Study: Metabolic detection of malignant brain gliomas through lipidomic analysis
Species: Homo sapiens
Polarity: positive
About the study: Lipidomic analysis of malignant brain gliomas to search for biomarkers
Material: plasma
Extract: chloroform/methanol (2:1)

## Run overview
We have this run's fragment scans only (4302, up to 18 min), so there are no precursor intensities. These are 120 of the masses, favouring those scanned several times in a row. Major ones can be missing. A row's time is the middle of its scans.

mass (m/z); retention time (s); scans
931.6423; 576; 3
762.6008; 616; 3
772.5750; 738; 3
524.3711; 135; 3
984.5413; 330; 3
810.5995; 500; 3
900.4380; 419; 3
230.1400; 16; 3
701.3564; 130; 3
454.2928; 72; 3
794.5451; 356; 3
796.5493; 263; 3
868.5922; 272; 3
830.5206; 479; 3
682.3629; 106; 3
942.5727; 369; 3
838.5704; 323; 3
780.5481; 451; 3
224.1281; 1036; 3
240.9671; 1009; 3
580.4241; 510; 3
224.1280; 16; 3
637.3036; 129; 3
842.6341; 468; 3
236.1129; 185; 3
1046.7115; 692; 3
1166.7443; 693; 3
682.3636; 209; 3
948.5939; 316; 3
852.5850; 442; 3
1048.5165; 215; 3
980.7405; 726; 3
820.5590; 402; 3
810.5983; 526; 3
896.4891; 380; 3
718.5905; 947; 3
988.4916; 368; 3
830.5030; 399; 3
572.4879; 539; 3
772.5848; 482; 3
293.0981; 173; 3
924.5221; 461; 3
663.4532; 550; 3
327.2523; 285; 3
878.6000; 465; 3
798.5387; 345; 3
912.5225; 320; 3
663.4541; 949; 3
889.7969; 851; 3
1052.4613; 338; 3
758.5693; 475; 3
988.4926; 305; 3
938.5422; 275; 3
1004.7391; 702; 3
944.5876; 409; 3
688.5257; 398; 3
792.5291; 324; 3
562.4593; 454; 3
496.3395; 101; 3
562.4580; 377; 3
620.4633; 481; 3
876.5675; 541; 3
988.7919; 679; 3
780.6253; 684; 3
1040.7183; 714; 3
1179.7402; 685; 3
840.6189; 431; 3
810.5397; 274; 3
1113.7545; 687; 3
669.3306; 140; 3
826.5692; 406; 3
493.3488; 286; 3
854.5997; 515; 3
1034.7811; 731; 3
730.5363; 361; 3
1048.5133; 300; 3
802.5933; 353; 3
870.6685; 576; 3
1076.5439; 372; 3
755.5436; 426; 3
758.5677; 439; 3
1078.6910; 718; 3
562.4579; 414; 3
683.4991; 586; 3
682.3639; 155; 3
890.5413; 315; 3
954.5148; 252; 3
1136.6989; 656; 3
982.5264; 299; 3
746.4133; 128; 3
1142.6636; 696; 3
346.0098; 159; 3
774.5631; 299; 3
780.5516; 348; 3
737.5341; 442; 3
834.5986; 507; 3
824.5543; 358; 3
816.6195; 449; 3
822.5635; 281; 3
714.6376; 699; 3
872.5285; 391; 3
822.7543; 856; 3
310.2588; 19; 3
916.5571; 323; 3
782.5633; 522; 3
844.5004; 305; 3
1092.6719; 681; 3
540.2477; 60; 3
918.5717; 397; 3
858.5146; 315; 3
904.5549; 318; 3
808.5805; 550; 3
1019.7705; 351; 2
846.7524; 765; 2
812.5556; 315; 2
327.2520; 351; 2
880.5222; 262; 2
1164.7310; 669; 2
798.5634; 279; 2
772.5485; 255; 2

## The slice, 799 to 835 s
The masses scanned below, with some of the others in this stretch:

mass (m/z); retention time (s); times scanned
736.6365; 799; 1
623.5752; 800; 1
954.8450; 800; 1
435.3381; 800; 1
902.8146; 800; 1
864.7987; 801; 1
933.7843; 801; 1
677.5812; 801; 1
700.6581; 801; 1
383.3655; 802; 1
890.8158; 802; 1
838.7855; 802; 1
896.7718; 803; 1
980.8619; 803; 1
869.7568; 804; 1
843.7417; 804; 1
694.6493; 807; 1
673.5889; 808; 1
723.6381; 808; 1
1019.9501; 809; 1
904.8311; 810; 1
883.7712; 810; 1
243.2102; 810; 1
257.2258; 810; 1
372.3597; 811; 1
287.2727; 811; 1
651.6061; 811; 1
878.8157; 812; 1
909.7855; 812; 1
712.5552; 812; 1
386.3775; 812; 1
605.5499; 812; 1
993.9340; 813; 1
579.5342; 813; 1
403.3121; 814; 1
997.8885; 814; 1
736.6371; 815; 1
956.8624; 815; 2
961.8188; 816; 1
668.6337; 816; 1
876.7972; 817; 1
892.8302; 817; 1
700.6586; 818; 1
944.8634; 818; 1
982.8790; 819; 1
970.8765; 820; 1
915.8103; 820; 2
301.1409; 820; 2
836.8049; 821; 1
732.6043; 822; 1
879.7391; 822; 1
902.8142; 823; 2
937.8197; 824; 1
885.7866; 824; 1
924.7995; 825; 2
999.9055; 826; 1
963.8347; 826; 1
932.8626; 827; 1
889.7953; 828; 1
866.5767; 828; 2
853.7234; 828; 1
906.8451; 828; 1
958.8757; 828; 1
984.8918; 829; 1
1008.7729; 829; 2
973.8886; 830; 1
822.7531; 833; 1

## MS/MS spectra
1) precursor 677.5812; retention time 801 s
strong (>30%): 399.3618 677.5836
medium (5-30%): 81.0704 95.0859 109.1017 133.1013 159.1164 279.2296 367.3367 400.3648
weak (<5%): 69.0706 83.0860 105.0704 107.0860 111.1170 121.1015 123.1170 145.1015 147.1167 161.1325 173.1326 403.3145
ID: Ion formula probably C44H78NaO3+.

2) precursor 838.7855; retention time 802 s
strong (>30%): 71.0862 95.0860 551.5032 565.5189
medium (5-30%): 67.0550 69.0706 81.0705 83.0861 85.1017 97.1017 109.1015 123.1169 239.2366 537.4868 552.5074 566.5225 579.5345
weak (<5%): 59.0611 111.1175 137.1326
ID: Peaks explained: 565.5189 C36H69O4+, 551.5032 C35H67O4+, 95.0860 C7H11+, 85.1017 C6H13+, 81.0705 C6H9+, 71.0862 C5H11+. triacylglycerol; TG 49:0; C52H100O6; [M+NH4]+.

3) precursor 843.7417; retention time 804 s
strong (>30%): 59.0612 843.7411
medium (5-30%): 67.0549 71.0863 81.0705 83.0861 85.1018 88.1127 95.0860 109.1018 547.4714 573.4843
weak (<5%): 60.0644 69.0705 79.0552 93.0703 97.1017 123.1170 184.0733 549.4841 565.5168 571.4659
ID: Comes out with scan 2, and the two masses fit one molecule, C52H100O6, as [M+NH4]+ there and [M+Na]+ here. So this ion is probably C52H100NaO6+.

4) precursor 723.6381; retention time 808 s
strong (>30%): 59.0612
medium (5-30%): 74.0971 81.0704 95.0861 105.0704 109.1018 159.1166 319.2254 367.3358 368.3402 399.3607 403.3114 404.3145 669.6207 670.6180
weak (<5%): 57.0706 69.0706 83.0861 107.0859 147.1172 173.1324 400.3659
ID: Low-mass fragments fit 105.0704 C8H9+, 95.0861 C7H11+, 81.0704 C6H9+, 74.0971 C4H12N+, 59.0612 C2H7N2+. Formula: undetermined. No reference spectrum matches.

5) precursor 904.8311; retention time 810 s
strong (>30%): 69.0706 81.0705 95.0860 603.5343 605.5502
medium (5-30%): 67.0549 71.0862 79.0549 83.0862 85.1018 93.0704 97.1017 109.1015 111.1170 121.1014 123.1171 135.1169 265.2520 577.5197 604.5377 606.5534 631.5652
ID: Fragment formulas: 605.5502 C39H73O4+, 603.5343 C39H71O4+, 95.0860 C7H11+, 83.0862 C6H11+, 81.0705 C6H9+, 69.0706 C5H9+. Lipid: TG 54:2 (C57H106O6, [M+NH4]+). Only the total of carbons and double bonds is known.

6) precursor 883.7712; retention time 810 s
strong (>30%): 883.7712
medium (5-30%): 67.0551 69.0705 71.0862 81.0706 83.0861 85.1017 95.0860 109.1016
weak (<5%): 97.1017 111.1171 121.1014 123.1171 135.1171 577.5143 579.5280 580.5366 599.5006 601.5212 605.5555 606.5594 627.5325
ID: Assigned product ions: 109.1016 C8H13+, 95.0860 C7H11+, 85.1017 C6H13+, 71.0862 C5H11+. C55H104NaO6+; most likely C55H104O6 as [M+Na]+. No structure assigned.

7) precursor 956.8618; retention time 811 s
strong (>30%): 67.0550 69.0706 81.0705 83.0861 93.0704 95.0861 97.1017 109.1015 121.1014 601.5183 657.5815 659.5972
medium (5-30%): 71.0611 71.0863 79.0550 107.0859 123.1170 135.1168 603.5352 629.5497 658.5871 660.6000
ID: Fragment formulas: 659.5972 C43H79O4+, 657.5815 C43H77O4+, 95.0861 C7H11+, 81.0705 C6H9+. [M+NH4]+ of TG 58:4, C61H110O6 (rule-based lipid annotation).

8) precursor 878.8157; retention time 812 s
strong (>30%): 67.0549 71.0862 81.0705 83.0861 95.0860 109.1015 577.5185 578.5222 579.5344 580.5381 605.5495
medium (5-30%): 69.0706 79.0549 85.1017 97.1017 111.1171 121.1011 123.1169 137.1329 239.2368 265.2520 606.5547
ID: Elutes with scan 6, and together they fit one molecule, C55H104O6, as [M+Na]+ there and [M+NH4]+ here. Lipid: TG 52:1 (C55H104O6, [M+NH4]+). Only the total of carbons and double bonds is known.

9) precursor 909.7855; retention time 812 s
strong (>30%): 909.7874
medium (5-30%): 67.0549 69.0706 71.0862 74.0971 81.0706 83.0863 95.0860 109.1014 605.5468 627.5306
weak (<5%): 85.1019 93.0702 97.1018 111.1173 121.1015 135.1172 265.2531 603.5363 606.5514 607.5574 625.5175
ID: Comes out with scan 5, and the two masses fit one molecule, C57H106O6, as [M+NH4]+ there and [M+Na]+ here. The ion is then C57H106NaO6+.

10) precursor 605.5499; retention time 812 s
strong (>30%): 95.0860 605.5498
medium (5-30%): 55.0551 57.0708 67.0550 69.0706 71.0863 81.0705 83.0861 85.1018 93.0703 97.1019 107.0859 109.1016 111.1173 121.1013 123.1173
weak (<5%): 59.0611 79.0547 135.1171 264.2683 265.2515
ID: Ion formula probably C39H73O4+.

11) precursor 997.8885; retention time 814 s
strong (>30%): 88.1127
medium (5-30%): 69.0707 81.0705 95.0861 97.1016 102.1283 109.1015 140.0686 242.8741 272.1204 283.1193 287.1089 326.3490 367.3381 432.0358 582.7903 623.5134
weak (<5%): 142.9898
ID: Ion formula probably C63H117N2O6+. Another ion of the same compound would help confirm this.

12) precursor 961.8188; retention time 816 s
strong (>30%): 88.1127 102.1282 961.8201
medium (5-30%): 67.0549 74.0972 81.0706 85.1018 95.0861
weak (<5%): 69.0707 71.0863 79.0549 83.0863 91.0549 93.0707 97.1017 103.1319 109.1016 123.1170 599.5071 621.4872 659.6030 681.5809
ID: Appears at about the same time as scan 7, and the two masses fit one molecule, C61H110O6, as [M+NH4]+ there and [M+Na]+ here. That would make the ion C61H110NaO6+.

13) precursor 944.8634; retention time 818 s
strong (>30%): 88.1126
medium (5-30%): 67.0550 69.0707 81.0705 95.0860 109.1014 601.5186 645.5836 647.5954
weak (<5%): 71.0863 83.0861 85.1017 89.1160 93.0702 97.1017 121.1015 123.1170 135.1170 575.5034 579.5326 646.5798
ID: Composition C60H114NO6+; not identified further.

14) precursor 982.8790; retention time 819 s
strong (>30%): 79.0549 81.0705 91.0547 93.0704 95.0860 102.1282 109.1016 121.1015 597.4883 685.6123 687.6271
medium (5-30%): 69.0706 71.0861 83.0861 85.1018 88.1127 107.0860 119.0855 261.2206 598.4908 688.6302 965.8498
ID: Composition C63H116NO6+; not identified further.

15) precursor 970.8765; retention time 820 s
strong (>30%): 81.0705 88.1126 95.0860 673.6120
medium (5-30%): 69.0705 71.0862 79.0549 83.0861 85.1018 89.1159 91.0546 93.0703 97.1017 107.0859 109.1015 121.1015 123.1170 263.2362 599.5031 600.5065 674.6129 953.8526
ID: Composition C62H116NO6+; not identified further.

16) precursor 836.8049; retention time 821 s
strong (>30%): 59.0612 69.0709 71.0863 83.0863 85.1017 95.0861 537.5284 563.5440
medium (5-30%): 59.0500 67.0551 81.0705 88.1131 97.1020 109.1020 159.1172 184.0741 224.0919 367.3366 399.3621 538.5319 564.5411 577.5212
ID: Composition C53H106NO5+; not identified further.

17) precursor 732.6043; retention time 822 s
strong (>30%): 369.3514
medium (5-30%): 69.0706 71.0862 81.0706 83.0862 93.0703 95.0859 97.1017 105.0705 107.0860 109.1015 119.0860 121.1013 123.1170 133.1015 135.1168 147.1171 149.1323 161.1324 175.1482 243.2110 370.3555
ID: Ion formula probably C47H83KNO2+. Another ion of the same compound would help confirm this.

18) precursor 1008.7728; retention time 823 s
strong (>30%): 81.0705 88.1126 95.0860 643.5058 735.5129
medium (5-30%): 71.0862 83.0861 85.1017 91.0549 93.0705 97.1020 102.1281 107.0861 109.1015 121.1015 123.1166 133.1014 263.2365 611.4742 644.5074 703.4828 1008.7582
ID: Low-mass fragments fit 109.1015 C8H13+, 95.0860 C7H11+, 88.1126 C5H14N+, 83.0861 C6H11+, 81.0705 C6H9+. Formula: undetermined. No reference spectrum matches.

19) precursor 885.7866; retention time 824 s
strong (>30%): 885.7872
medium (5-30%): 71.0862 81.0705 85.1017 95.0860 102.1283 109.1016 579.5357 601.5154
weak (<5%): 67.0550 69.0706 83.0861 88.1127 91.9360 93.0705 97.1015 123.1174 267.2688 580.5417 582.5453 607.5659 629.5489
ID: Assigned ions: 95.0860 C7H11+, 71.0862 C5H11+. C55H106NaO6+; most likely C55H106O6 as [M+Na]+. No structure assigned.

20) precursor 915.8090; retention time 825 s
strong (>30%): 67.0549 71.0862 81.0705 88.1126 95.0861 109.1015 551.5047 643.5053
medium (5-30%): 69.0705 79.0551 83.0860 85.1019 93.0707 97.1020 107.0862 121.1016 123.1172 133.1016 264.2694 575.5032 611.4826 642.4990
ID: Composition C57H107N2O6+; not identified further. Another ion of the same compound would help confirm this.

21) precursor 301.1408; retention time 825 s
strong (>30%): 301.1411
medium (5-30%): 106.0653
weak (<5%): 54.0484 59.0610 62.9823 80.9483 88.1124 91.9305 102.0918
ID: Ion formula probably C16H22NaO4+. A better scan would help confirm this.

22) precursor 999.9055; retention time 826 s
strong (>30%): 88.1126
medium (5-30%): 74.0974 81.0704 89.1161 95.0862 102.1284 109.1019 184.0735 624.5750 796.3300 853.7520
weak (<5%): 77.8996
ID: Composition C63H119N2O6+; not identified further. Another ion of the same compound would help confirm this.

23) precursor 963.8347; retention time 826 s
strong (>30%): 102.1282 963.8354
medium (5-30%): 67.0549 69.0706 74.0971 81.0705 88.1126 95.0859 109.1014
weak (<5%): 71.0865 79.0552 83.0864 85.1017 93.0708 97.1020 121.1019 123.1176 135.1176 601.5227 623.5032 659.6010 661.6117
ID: Composition C61H112NaO6+; not identified further. Another ion of the same compound would help confirm this.

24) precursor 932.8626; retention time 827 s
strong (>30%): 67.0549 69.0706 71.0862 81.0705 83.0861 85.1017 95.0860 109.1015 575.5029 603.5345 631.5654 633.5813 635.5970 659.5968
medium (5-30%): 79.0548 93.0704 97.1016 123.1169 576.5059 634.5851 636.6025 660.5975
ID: Composition C59H114NO6+; not identified further.

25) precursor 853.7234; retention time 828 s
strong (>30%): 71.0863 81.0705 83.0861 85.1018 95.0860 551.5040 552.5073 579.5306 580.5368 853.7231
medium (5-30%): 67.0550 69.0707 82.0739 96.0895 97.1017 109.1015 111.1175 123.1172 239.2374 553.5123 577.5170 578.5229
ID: Ion formula probably C53H98NaO6+.

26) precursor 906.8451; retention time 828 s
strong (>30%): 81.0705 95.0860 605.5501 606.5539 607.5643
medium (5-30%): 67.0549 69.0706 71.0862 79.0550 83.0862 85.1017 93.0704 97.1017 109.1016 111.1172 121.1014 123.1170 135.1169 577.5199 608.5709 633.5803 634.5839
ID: Level 3: TG 54:1 | C57H108O6 | [M+NH4]+. Sum composition; the individual chains are not resolved.

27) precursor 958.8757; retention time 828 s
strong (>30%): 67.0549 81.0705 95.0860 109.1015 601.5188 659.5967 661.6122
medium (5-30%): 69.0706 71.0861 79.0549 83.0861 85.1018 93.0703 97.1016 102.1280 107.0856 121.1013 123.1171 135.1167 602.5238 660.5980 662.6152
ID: Composition C61H116NO6+; not identified further. Class: Glycerolipids.

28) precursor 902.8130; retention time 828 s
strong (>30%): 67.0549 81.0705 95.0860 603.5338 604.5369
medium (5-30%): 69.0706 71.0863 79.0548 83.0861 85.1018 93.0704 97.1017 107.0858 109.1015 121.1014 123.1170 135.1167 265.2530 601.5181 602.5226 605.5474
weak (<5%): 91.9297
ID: Assigned ions: 603.5338 C39H71O4+, 95.0860 C7H11+, 81.0705 C6H9+, 67.0549 C5H7+. Level 3: TG 54:3 | C57H104O6 | [M+NH4]+. Sum composition; the individual chains are not resolved.

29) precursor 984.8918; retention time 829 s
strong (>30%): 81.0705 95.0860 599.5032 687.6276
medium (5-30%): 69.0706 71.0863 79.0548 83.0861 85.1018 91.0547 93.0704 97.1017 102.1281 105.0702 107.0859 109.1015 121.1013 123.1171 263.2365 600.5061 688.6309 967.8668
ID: Composition C63H118NO6+; not identified further.

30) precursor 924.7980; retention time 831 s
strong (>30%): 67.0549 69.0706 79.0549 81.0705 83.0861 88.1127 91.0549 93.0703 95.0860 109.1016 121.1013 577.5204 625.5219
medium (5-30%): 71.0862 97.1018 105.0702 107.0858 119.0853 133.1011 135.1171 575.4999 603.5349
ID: Composition C59H106NO6+; not identified further.

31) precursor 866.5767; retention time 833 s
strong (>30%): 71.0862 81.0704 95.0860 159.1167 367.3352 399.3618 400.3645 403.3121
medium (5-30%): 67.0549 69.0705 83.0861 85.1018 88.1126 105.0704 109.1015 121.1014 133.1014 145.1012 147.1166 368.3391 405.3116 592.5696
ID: Low-mass fragments fit 95.0860 C7H11+, 83.0861 C6H11+, 81.0704 C6H9+, 71.0862 C5H11+, 69.0705 C5H9+. Formula: undetermined. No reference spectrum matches.

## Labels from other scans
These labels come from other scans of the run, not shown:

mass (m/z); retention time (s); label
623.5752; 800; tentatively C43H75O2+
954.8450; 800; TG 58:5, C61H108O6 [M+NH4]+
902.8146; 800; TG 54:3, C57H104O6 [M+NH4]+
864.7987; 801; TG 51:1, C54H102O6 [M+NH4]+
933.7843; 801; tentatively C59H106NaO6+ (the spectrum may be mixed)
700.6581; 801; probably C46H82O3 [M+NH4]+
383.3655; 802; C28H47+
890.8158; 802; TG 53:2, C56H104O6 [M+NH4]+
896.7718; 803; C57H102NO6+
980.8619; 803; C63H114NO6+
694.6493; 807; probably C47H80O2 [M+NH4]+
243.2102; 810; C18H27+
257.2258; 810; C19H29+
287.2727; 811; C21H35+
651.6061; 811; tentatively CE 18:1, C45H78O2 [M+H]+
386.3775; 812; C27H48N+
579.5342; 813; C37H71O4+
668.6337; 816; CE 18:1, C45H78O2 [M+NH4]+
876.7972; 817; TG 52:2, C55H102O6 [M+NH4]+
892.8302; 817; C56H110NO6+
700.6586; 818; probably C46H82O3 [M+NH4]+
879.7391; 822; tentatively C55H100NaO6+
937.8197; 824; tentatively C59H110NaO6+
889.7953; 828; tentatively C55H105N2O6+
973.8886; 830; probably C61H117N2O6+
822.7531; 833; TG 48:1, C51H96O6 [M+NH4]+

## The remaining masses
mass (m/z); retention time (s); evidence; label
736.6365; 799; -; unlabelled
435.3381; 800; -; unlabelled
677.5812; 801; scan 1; tentatively C44H78NaO3+
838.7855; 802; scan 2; TG 49:0, C52H100O6 [M+NH4]+
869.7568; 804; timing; probably [M+Na]+ of the molecule that gives 864.7987 (TG 51:1)
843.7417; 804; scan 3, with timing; probably [M+Na]+ of the molecule that gives 838.7855 (TG 49:0)
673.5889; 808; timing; probably [M+Na]+ of the molecule that gives 651.6061 (tentatively CE 18:1)
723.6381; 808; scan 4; unlabelled
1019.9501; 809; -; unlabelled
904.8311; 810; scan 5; TG 54:2, C57H106O6 [M+NH4]+
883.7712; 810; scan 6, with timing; probably [M+Na]+ of the molecule that gives 878.8157 (TG 52:1)
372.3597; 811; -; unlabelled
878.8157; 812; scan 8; TG 52:1, C55H104O6 [M+NH4]+
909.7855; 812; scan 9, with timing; probably [M+Na]+ of the molecule that gives 904.8311 (TG 54:2)
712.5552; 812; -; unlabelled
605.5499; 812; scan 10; tentatively C39H73O4+
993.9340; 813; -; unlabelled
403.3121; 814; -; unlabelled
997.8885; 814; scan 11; tentatively C63H117N2O6+
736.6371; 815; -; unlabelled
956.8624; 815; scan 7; TG 58:4, C61H110O6 [M+NH4]+
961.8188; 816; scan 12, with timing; probably [M+Na]+ of the molecule that gives 956.8624 (TG 58:4)
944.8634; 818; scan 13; C60H114NO6+
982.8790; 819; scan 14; C63H116NO6+
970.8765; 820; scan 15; C62H116NO6+
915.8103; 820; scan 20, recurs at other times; probably C57H107N2O6+ (perhaps background, or a peak's tail)
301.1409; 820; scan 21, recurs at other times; tentatively C16H22NaO4+ (perhaps background, or a peak's tail)
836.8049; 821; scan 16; C53H106NO5+
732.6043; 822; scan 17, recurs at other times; tentatively C47H83KNO2+ (perhaps background, or a peak's tail)
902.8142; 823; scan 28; TG 54:3, C57H104O6 [M+NH4]+
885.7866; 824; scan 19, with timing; probably C55H106O6 [M+Na]+, though it may just be [M+H]+ of the molecule that gives 902.8142 (TG 54:3)
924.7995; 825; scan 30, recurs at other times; C59H106NO6+ (perhaps background, or a peak's tail)
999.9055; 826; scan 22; probably C63H119N2O6+
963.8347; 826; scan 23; probably C61H112NaO6+
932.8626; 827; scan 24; C59H114NO6+
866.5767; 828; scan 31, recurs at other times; unlabelled (perhaps background, or a peak's tail)
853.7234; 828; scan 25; tentatively C53H98NaO6+
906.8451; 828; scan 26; TG 54:1, C57H108O6 [M+NH4]+
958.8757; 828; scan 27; C61H116NO6+
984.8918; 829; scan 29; C63H118NO6+
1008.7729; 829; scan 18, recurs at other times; unlabelled (perhaps background, or a peak's tail)

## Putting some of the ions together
- At 801 s, 2 masses probably come from one molecule, TG 51:1 (C54H102O6): 864.7987 [M+NH4]+ and 869.7568 [M+Na]+.
- At 802 s, 2 masses probably come from one molecule, TG 49:0 (C52H100O6): 838.7855 [M+NH4]+ and 843.7417 [M+Na]+.
- At 810 s, 2 masses probably come from one molecule, TG 54:2 (C57H106O6): 904.8311 [M+NH4]+ and 909.7855 [M+Na]+.
- At 811 s, 2 masses probably come from one molecule, tentatively CE 18:1 (C45H78O2): 651.6061 [M+H]+ and 673.5889 [M+Na]+.
- At 812 s, 2 masses probably come from one molecule, TG 52:1 (C55H104O6): 878.8157 [M+NH4]+ and 883.7712 [M+Na]+.
- At 815 s, 2 masses probably come from one molecule, TG 58:4 (C61H110O6): 956.8624 [M+NH4]+ and 961.8188 [M+Na]+.